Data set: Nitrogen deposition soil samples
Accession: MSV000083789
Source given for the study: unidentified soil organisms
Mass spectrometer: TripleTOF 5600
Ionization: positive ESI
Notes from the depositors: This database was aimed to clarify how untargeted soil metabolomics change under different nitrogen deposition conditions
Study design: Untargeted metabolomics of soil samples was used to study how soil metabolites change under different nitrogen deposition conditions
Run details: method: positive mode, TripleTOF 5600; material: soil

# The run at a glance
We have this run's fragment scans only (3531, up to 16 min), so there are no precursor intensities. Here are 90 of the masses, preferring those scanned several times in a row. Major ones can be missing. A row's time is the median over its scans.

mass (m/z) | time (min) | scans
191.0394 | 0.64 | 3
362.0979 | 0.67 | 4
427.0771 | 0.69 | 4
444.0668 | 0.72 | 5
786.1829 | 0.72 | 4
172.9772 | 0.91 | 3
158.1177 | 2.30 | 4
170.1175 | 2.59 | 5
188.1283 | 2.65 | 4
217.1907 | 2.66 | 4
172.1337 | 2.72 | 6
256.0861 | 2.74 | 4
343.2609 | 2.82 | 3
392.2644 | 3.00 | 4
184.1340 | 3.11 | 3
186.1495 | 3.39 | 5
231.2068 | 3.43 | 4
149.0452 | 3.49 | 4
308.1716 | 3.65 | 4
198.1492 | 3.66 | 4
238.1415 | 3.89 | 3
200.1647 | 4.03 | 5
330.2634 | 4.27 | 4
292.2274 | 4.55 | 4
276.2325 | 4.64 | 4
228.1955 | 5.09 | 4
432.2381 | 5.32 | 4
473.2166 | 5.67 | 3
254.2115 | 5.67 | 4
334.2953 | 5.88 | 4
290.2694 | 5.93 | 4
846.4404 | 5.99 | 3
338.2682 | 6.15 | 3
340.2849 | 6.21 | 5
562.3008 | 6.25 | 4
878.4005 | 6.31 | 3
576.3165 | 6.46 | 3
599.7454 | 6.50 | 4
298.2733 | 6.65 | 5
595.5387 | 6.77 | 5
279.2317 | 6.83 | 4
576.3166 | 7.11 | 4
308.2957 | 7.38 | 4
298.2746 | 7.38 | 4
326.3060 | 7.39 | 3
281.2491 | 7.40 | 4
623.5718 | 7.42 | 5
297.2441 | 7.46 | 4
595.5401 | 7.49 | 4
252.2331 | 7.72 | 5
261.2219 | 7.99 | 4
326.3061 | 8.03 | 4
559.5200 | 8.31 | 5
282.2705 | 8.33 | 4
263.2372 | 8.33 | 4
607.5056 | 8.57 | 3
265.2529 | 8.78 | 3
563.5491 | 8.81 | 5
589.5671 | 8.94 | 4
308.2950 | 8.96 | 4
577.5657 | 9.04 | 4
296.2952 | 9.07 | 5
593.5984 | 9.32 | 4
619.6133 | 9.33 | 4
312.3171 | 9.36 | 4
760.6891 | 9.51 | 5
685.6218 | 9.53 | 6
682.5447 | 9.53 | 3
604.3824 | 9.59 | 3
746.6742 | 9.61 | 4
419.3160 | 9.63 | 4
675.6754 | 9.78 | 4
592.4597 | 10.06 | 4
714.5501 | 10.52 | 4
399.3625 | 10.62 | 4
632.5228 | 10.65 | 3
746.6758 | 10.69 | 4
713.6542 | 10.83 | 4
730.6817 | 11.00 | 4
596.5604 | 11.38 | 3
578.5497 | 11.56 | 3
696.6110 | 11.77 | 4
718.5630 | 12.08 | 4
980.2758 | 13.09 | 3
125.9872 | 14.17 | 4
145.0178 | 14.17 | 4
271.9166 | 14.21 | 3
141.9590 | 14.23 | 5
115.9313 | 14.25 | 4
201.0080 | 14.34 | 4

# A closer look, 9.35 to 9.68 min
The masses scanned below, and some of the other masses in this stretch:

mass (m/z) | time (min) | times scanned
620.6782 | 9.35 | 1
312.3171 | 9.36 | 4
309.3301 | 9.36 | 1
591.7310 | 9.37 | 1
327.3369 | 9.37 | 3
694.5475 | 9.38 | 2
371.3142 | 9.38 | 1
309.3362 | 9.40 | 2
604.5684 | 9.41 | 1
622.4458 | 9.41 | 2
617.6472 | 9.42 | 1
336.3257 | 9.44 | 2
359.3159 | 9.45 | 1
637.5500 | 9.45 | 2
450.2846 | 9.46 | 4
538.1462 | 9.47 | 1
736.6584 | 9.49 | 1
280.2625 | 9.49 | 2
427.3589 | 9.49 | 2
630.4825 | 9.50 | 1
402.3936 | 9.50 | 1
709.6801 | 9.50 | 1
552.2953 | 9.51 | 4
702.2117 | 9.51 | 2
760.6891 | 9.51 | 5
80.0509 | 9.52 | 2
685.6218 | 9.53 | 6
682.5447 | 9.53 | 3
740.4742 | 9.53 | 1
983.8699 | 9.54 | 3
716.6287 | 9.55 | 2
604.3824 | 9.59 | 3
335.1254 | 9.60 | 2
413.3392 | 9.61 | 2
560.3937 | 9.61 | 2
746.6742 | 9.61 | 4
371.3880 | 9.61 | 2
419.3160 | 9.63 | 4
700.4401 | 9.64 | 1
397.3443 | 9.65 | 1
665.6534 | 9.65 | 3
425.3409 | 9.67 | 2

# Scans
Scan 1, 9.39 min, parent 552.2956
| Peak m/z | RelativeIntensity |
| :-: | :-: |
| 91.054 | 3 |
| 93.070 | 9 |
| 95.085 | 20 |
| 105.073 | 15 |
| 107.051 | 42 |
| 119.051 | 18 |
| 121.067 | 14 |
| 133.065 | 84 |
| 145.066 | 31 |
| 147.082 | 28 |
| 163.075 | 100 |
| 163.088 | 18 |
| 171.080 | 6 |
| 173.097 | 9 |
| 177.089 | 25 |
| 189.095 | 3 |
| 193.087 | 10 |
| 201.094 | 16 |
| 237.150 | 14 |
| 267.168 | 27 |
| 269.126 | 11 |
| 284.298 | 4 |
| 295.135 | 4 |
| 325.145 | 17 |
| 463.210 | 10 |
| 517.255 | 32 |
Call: Fragments with one fitting formula: 95.085 C7H11+, 93.070 C7H9+.

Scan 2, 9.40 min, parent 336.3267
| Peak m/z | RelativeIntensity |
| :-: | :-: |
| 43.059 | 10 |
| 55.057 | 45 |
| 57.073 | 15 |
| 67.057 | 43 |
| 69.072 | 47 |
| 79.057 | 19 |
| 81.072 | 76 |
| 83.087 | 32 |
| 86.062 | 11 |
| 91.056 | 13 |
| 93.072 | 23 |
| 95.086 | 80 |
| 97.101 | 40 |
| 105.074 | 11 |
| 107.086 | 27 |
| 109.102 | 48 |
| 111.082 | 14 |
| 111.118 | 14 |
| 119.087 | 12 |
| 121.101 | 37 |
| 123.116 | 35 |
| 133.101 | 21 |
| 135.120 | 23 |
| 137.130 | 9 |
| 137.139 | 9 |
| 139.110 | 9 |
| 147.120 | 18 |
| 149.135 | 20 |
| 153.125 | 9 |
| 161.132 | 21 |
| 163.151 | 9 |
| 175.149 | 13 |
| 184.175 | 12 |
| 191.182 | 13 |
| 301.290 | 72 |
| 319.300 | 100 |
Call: Ion formula C22H42NO+; adduct and structure open. Estimated probability 1.00.
Assigned peaks:
  m/z 91.056 C7H7+
  m/z 95.086 C7H11+
  m/z 97.101 C7H13+
  m/z 107.086 C8H11+
  m/z 109.102 C8H13+
  m/z 111.118 C8H15+
  m/z 119.087 C9H11+
  m/z 121.101 C9H13+
  m/z 123.116 C9H15+
  m/z 133.101 C10H13+
  m/z 161.132 C12H17+
  m/z 175.149 C13H19+
  m/z 301.290 C22H37+
  m/z 319.300 C22H39O+

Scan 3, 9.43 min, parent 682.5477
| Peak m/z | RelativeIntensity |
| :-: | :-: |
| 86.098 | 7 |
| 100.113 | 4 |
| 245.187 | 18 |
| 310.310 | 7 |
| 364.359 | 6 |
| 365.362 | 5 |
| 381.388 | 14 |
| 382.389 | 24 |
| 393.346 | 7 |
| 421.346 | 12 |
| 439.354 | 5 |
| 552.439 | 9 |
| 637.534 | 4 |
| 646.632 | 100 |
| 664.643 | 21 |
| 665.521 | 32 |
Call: Best ion formula, uncertain: C37H72N5O6+. This ion alone may not settle the call.

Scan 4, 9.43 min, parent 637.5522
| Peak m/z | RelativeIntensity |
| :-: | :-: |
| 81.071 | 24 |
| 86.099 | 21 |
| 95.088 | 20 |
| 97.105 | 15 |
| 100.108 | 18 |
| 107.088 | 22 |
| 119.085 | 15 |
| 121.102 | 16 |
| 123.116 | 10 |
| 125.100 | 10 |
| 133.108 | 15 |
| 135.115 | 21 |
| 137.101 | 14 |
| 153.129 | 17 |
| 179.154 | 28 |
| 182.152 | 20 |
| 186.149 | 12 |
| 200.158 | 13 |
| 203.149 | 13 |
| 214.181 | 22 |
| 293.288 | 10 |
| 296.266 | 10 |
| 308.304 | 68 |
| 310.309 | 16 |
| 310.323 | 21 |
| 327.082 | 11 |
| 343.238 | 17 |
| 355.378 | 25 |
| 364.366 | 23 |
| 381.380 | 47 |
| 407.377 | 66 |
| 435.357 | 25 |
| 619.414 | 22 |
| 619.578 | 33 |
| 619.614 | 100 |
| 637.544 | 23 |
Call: Fragments with one fitting formula: 153.129 C10H17O+, 121.102 C9H13+, 81.071 C6H9+.

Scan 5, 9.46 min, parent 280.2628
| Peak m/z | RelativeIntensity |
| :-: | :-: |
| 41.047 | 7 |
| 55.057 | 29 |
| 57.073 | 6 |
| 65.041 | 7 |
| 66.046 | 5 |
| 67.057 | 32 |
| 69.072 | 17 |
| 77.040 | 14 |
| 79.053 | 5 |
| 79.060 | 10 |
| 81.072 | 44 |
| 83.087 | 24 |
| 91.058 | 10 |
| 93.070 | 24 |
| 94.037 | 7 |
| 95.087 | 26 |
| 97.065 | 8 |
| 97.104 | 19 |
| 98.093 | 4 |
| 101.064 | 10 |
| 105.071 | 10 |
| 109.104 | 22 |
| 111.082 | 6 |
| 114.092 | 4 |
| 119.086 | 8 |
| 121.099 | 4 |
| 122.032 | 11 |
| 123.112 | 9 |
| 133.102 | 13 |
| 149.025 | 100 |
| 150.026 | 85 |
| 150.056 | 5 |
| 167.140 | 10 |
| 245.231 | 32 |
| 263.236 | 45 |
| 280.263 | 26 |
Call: Best ion formula, uncertain: C18H34NO+. This scan alone may not settle the call. Some main peaks are unassigned, so the spectrum may be mixed.

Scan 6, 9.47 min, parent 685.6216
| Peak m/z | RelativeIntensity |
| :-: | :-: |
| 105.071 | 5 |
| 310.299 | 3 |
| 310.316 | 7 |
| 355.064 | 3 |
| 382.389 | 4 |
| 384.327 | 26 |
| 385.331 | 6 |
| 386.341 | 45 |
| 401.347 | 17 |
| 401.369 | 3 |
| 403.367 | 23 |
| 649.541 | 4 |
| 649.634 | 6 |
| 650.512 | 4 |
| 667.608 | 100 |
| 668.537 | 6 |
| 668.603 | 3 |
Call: Best ion formula, uncertain: C44H81N2O3+. This scan alone may not settle the call.

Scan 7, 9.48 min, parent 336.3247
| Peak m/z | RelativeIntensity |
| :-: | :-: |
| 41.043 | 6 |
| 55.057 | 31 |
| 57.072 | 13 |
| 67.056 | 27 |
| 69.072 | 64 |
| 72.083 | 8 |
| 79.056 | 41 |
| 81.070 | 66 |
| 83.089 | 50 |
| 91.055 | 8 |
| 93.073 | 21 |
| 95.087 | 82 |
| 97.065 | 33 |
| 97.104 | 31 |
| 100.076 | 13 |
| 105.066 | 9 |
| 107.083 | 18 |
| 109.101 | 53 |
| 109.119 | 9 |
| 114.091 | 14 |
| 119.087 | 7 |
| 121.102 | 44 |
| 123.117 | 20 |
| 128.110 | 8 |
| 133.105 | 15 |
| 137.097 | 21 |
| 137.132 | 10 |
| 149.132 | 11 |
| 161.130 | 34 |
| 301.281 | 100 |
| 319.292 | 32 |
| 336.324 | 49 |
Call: Best ion formula, uncertain: C22H42NO+. This scan alone may not settle the call.

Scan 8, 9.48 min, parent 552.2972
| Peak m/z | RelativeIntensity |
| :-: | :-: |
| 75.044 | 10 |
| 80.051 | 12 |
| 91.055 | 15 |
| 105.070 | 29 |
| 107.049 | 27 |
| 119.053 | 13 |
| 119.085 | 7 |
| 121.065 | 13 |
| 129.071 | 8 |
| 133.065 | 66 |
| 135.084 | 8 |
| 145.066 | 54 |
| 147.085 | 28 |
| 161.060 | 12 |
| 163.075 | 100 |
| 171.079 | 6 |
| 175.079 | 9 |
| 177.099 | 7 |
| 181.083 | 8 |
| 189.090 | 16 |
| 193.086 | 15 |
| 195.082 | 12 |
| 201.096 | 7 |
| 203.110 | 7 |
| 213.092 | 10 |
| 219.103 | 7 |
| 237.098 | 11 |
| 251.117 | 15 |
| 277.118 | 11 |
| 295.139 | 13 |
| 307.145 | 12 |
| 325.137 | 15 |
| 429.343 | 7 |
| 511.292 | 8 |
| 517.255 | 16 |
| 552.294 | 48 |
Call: Best ion formula, uncertain: C32H42NO7+. Estimated probability 0.80.
Assigned peaks:
  m/z 75.044 C3H7O2+
  m/z 91.055 C7H7+
  m/z 105.070 C8H9+
  m/z 107.049 C7H7O+
  m/z 119.085 C9H11+
  m/z 121.065 C8H9O+
  m/z 129.071 C10H9+
  m/z 133.065 C9H9O+
  m/z 145.066 C10H9O+
  m/z 161.060 C10H9O2+
  m/z 163.075 C10H11O2+
  m/z 193.086 C11H13O3+
  m/z 195.082 C14H11O+
  m/z 213.092 C14H13O2+
  m/z 219.103 C13H15O3+
  m/z 237.098 C9H17O7+
  m/z 251.117 C13H17NO4+•
  m/z 552.294 precursor

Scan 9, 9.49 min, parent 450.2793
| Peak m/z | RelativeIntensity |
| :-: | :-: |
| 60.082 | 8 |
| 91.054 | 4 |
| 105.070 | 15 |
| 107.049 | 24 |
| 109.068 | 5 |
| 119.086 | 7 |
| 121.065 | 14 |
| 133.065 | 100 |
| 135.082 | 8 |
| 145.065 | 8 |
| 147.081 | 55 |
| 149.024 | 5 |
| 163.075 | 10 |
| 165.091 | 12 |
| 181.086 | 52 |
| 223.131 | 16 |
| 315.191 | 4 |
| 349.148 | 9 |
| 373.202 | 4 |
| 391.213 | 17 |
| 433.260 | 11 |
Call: Tentative formulas, best first: C24H40N3O3S+ 0.08. Fragments with one fitting formula: 119.086 C9H11+, 105.070 C8H9+, 60.082 C3H10N+.

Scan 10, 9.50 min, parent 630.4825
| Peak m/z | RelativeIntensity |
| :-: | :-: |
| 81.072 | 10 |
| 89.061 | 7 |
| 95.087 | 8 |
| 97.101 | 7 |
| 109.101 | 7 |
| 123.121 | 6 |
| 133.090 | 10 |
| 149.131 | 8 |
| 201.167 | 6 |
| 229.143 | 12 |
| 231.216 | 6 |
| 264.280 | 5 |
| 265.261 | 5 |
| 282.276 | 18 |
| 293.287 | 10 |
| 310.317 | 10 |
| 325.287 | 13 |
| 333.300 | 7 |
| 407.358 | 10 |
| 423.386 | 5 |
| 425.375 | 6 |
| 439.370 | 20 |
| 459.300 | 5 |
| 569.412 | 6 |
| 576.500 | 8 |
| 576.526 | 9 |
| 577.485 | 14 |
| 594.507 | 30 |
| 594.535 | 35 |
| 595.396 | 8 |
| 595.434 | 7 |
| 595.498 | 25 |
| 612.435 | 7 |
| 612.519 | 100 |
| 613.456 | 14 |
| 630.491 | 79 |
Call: Mass differences fit NH3 to 613.456, HCl to 594.507. Fragments with one fitting formula: 109.101 C8H13+, 97.101 C7H13+.

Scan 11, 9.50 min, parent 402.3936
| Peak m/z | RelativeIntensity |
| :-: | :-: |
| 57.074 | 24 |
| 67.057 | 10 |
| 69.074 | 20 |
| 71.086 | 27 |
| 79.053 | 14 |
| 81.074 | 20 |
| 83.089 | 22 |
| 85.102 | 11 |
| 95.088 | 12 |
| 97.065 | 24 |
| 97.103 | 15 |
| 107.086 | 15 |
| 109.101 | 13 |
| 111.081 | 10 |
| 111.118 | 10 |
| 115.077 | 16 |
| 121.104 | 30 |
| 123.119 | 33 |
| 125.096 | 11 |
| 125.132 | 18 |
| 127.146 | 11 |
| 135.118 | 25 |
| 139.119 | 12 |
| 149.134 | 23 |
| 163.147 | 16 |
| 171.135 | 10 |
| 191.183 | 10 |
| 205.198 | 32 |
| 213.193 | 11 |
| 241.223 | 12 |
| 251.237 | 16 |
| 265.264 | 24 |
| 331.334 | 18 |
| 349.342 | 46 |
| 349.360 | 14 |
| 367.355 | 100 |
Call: Best ion formula, uncertain: C24H52NO3+. This ion alone may not settle the call.

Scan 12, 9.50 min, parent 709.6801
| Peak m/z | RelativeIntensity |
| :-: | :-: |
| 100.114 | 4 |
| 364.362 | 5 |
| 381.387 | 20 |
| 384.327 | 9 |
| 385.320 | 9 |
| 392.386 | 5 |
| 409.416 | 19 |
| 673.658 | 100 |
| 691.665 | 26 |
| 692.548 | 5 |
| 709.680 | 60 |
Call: Likely formula C44H88N2O4 ([M+H]+, ion C44H89N2O4+). Estimated probability 0.90. Class: Fatty Acyls.
Structure candidates for C44H88N2O4 [M+H]+, most likely first:
  CCCCCCC(O)CCCCCCCCCCC(=O)NCCCCCCCCNC(=O)CCCCCCCCCCC(O)CCCCCC (in silico), p=13%
  2-hydroxy-N-[4-(2-hydroxyicosanoylamino)butyl]icosanamide, CCCCCCCCCCCCCCCCCCC(O)C(=O)NCCCCNC(=O)C(O)CCCCCCCCCCCCCCCCCC, p=4%
  CCCCCCCCC(O)CCCCCCCCCCC(=O)NCCCCCCNC(=O)CCCCCCCCCCC(O)CCCCCC (in silico), p=3%
  none of these, p=80%
Assigned peaks:
  m/z 381.387 C24H49N2O+
  m/z 384.327 C26H42NO+
  m/z 409.416 C26H53N2O+
  m/z 673.658 C44H85N2O2+
  m/z 709.680 precursor

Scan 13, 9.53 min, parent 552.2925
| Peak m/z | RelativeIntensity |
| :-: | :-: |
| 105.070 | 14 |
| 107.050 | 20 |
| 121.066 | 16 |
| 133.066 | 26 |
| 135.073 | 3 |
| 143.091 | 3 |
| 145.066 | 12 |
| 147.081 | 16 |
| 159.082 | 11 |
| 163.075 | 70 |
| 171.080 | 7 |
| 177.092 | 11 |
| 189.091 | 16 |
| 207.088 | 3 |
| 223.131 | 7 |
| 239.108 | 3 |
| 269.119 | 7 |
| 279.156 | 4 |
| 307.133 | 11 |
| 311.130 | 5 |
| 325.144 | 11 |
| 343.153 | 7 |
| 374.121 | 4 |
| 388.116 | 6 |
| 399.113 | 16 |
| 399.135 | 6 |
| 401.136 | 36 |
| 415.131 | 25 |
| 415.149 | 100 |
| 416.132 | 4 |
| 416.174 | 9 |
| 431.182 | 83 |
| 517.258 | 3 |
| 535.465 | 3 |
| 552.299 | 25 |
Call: Best ion formula, uncertain: C32H42NO7+. This scan alone may not settle the call.

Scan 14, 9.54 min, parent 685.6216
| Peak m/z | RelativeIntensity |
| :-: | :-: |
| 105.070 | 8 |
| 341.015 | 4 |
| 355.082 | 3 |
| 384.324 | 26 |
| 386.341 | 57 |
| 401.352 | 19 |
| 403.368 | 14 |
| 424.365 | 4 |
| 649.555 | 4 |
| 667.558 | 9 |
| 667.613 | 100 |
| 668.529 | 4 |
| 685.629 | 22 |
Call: Likely formula C44H80N2O3 ([M+H]+, ion C44H81N2O3+). Estimated probability 0.86. Class: Fatty Acyls.
Structure candidates for C44H80N2O3 [M+H]+, most likely first:
  CCCCCCCCCCCCCCCCCC(=O)NCc1cccc(CNC(=O)CCCCCCCCCCC(O)CCCCCC)c1, p=16%
  CCCCCCCCCCCCCCCCCC(=O)NCc1cccc(CNC(=O)CCCCCCCCCCCCCCCCCO)c1 (in silico), p=3%
  none of these, p=81%
Assigned peaks:
  m/z 105.070 C8H9+
  m/z 386.341 C26H44NO+
  m/z 401.352 C26H45N2O+
  m/z 403.368 C26H47N2O+
  m/z 667.613 C44H79N2O2+
  m/z 685.629 precursor

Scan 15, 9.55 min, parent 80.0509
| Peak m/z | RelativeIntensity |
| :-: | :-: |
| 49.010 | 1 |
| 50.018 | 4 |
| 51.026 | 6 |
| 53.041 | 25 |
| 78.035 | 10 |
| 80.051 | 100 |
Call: Ion formula C5H6N+; adduct and structure open.

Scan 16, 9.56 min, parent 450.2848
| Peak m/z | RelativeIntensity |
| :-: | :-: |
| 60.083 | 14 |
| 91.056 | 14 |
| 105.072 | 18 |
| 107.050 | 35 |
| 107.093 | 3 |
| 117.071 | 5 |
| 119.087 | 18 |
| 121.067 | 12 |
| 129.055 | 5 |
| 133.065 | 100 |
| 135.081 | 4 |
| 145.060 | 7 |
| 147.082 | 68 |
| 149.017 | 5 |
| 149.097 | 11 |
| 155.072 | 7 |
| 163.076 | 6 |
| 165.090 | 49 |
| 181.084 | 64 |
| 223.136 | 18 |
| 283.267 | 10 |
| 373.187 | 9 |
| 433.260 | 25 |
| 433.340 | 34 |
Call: Likely formula C25H36O6 ([M+NH4]+, ion C25H40NO6+). Estimated probability 0.97. Class: Benzene and substituted derivatives.
Assigned peaks:
  m/z 107.050 C7H7O+
  m/z 117.071 C9H9+
  m/z 119.087 C9H11+
  m/z 129.055 C6H9O3+
  m/z 133.065 C9H9O+
  m/z 147.082 C10H11O+
  m/z 149.097 C10H13O+
  m/z 155.072 C8H11O3+
  m/z 163.076 C10H11O2+
  m/z 165.090 C10H13O2+
  m/z 223.136 C16H17N+•
  m/z 433.260 C25H37O6+

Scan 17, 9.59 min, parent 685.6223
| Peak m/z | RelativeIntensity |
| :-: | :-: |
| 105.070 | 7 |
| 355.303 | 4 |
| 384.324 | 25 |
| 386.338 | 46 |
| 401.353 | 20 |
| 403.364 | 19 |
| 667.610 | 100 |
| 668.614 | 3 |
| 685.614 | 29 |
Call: Likely formula C44H80N2O3 ([M+H]+, ion C44H81N2O3+). Estimated probability 0.88. Class: Fatty Acyls.
Structure candidates for C44H80N2O3 [M+H]+, most likely first:
  CCCCCCCCCCCCCCCCCC(=O)NCc1cccc(CNC(=O)CCCCCCCCCCC(O)CCCCCC)c1, p=16%
  CCCCCCCCCCCCCCCCCC(=O)NCc1cccc(CNC(=O)CCCCCCCCCCCCCCCCCO)c1 (in silico), p=3%
  none of these, p=81%
Assigned peaks:
  m/z 105.070 C8H9+
  m/z 384.324 C26H42NO+
  m/z 401.353 C26H45N2O+
  m/z 667.610 C44H79N2O2+

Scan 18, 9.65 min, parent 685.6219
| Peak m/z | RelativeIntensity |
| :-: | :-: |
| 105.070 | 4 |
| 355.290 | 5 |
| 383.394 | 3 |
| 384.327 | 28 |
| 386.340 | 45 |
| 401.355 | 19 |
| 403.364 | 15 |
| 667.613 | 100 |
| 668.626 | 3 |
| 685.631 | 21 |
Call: Likely formula C44H80N2O3 ([M+H]+, ion C44H81N2O3+). Estimated probability 0.87. Class: Fatty Acyls.
Structure candidates for C44H80N2O3 [M+H]+, most likely first:
  CCCCCCCCCCCCCCCCCC(=O)NCc1cccc(CNC(=O)CCCCCCCCCCC(O)CCCCCC)c1, p=16%
  CCCCCCCCCCCCCCCCCC(=O)NCc1cccc(CNC(=O)CCCCCCCCCCCCCCCCCO)c1 (in silico), p=3%
  none of these, p=81%
Assigned peaks:
  m/z 105.070 C8H9+
  m/z 384.327 C26H42NO+
  m/z 386.340 C26H44NO+
  m/z 401.355 C26H45N2O+
  m/z 667.613 C44H79N2O2+
  m/z 685.631 precursor

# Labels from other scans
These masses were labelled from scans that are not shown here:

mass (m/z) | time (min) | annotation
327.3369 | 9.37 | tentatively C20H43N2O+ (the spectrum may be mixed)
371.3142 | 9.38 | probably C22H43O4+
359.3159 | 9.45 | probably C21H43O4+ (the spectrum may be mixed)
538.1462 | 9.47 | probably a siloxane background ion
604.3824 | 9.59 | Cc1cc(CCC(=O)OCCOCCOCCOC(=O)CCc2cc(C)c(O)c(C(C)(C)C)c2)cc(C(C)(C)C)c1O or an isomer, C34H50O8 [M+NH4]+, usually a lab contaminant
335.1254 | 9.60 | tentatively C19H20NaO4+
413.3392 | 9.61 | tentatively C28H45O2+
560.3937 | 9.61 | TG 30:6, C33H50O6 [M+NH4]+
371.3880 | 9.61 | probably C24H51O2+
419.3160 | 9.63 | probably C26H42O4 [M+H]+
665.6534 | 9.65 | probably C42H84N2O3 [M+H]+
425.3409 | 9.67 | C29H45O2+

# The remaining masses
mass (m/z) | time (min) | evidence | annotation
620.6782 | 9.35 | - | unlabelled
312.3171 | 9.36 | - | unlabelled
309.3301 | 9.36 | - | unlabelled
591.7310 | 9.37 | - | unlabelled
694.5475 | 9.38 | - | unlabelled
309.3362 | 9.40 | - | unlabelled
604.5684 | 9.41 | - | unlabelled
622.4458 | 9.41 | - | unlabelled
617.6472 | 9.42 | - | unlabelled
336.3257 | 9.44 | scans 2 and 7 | C22H42NO+
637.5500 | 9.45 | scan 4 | unlabelled
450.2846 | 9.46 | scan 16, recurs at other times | probably C25H36O6 [M+NH4]+ (perhaps background, or a peak's tail)
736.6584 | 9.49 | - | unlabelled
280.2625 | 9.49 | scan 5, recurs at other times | tentatively C18H34NO+ (the spectrum may be mixed) (perhaps background, or a peak's tail)
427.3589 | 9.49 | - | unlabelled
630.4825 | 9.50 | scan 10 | unlabelled
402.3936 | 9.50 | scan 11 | tentatively C24H52NO3+
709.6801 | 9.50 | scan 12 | probably C44H88N2O4 [M+H]+
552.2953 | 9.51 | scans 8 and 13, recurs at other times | tentatively C32H42NO7+ (perhaps background, or a peak's tail)
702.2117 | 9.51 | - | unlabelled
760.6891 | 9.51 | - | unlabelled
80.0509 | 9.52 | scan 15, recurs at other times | probably C5H6N+ (perhaps background, or a peak's tail)
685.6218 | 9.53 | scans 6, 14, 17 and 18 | probably C44H80N2O3 [M+H]+
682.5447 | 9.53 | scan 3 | tentatively C37H72N5O6+
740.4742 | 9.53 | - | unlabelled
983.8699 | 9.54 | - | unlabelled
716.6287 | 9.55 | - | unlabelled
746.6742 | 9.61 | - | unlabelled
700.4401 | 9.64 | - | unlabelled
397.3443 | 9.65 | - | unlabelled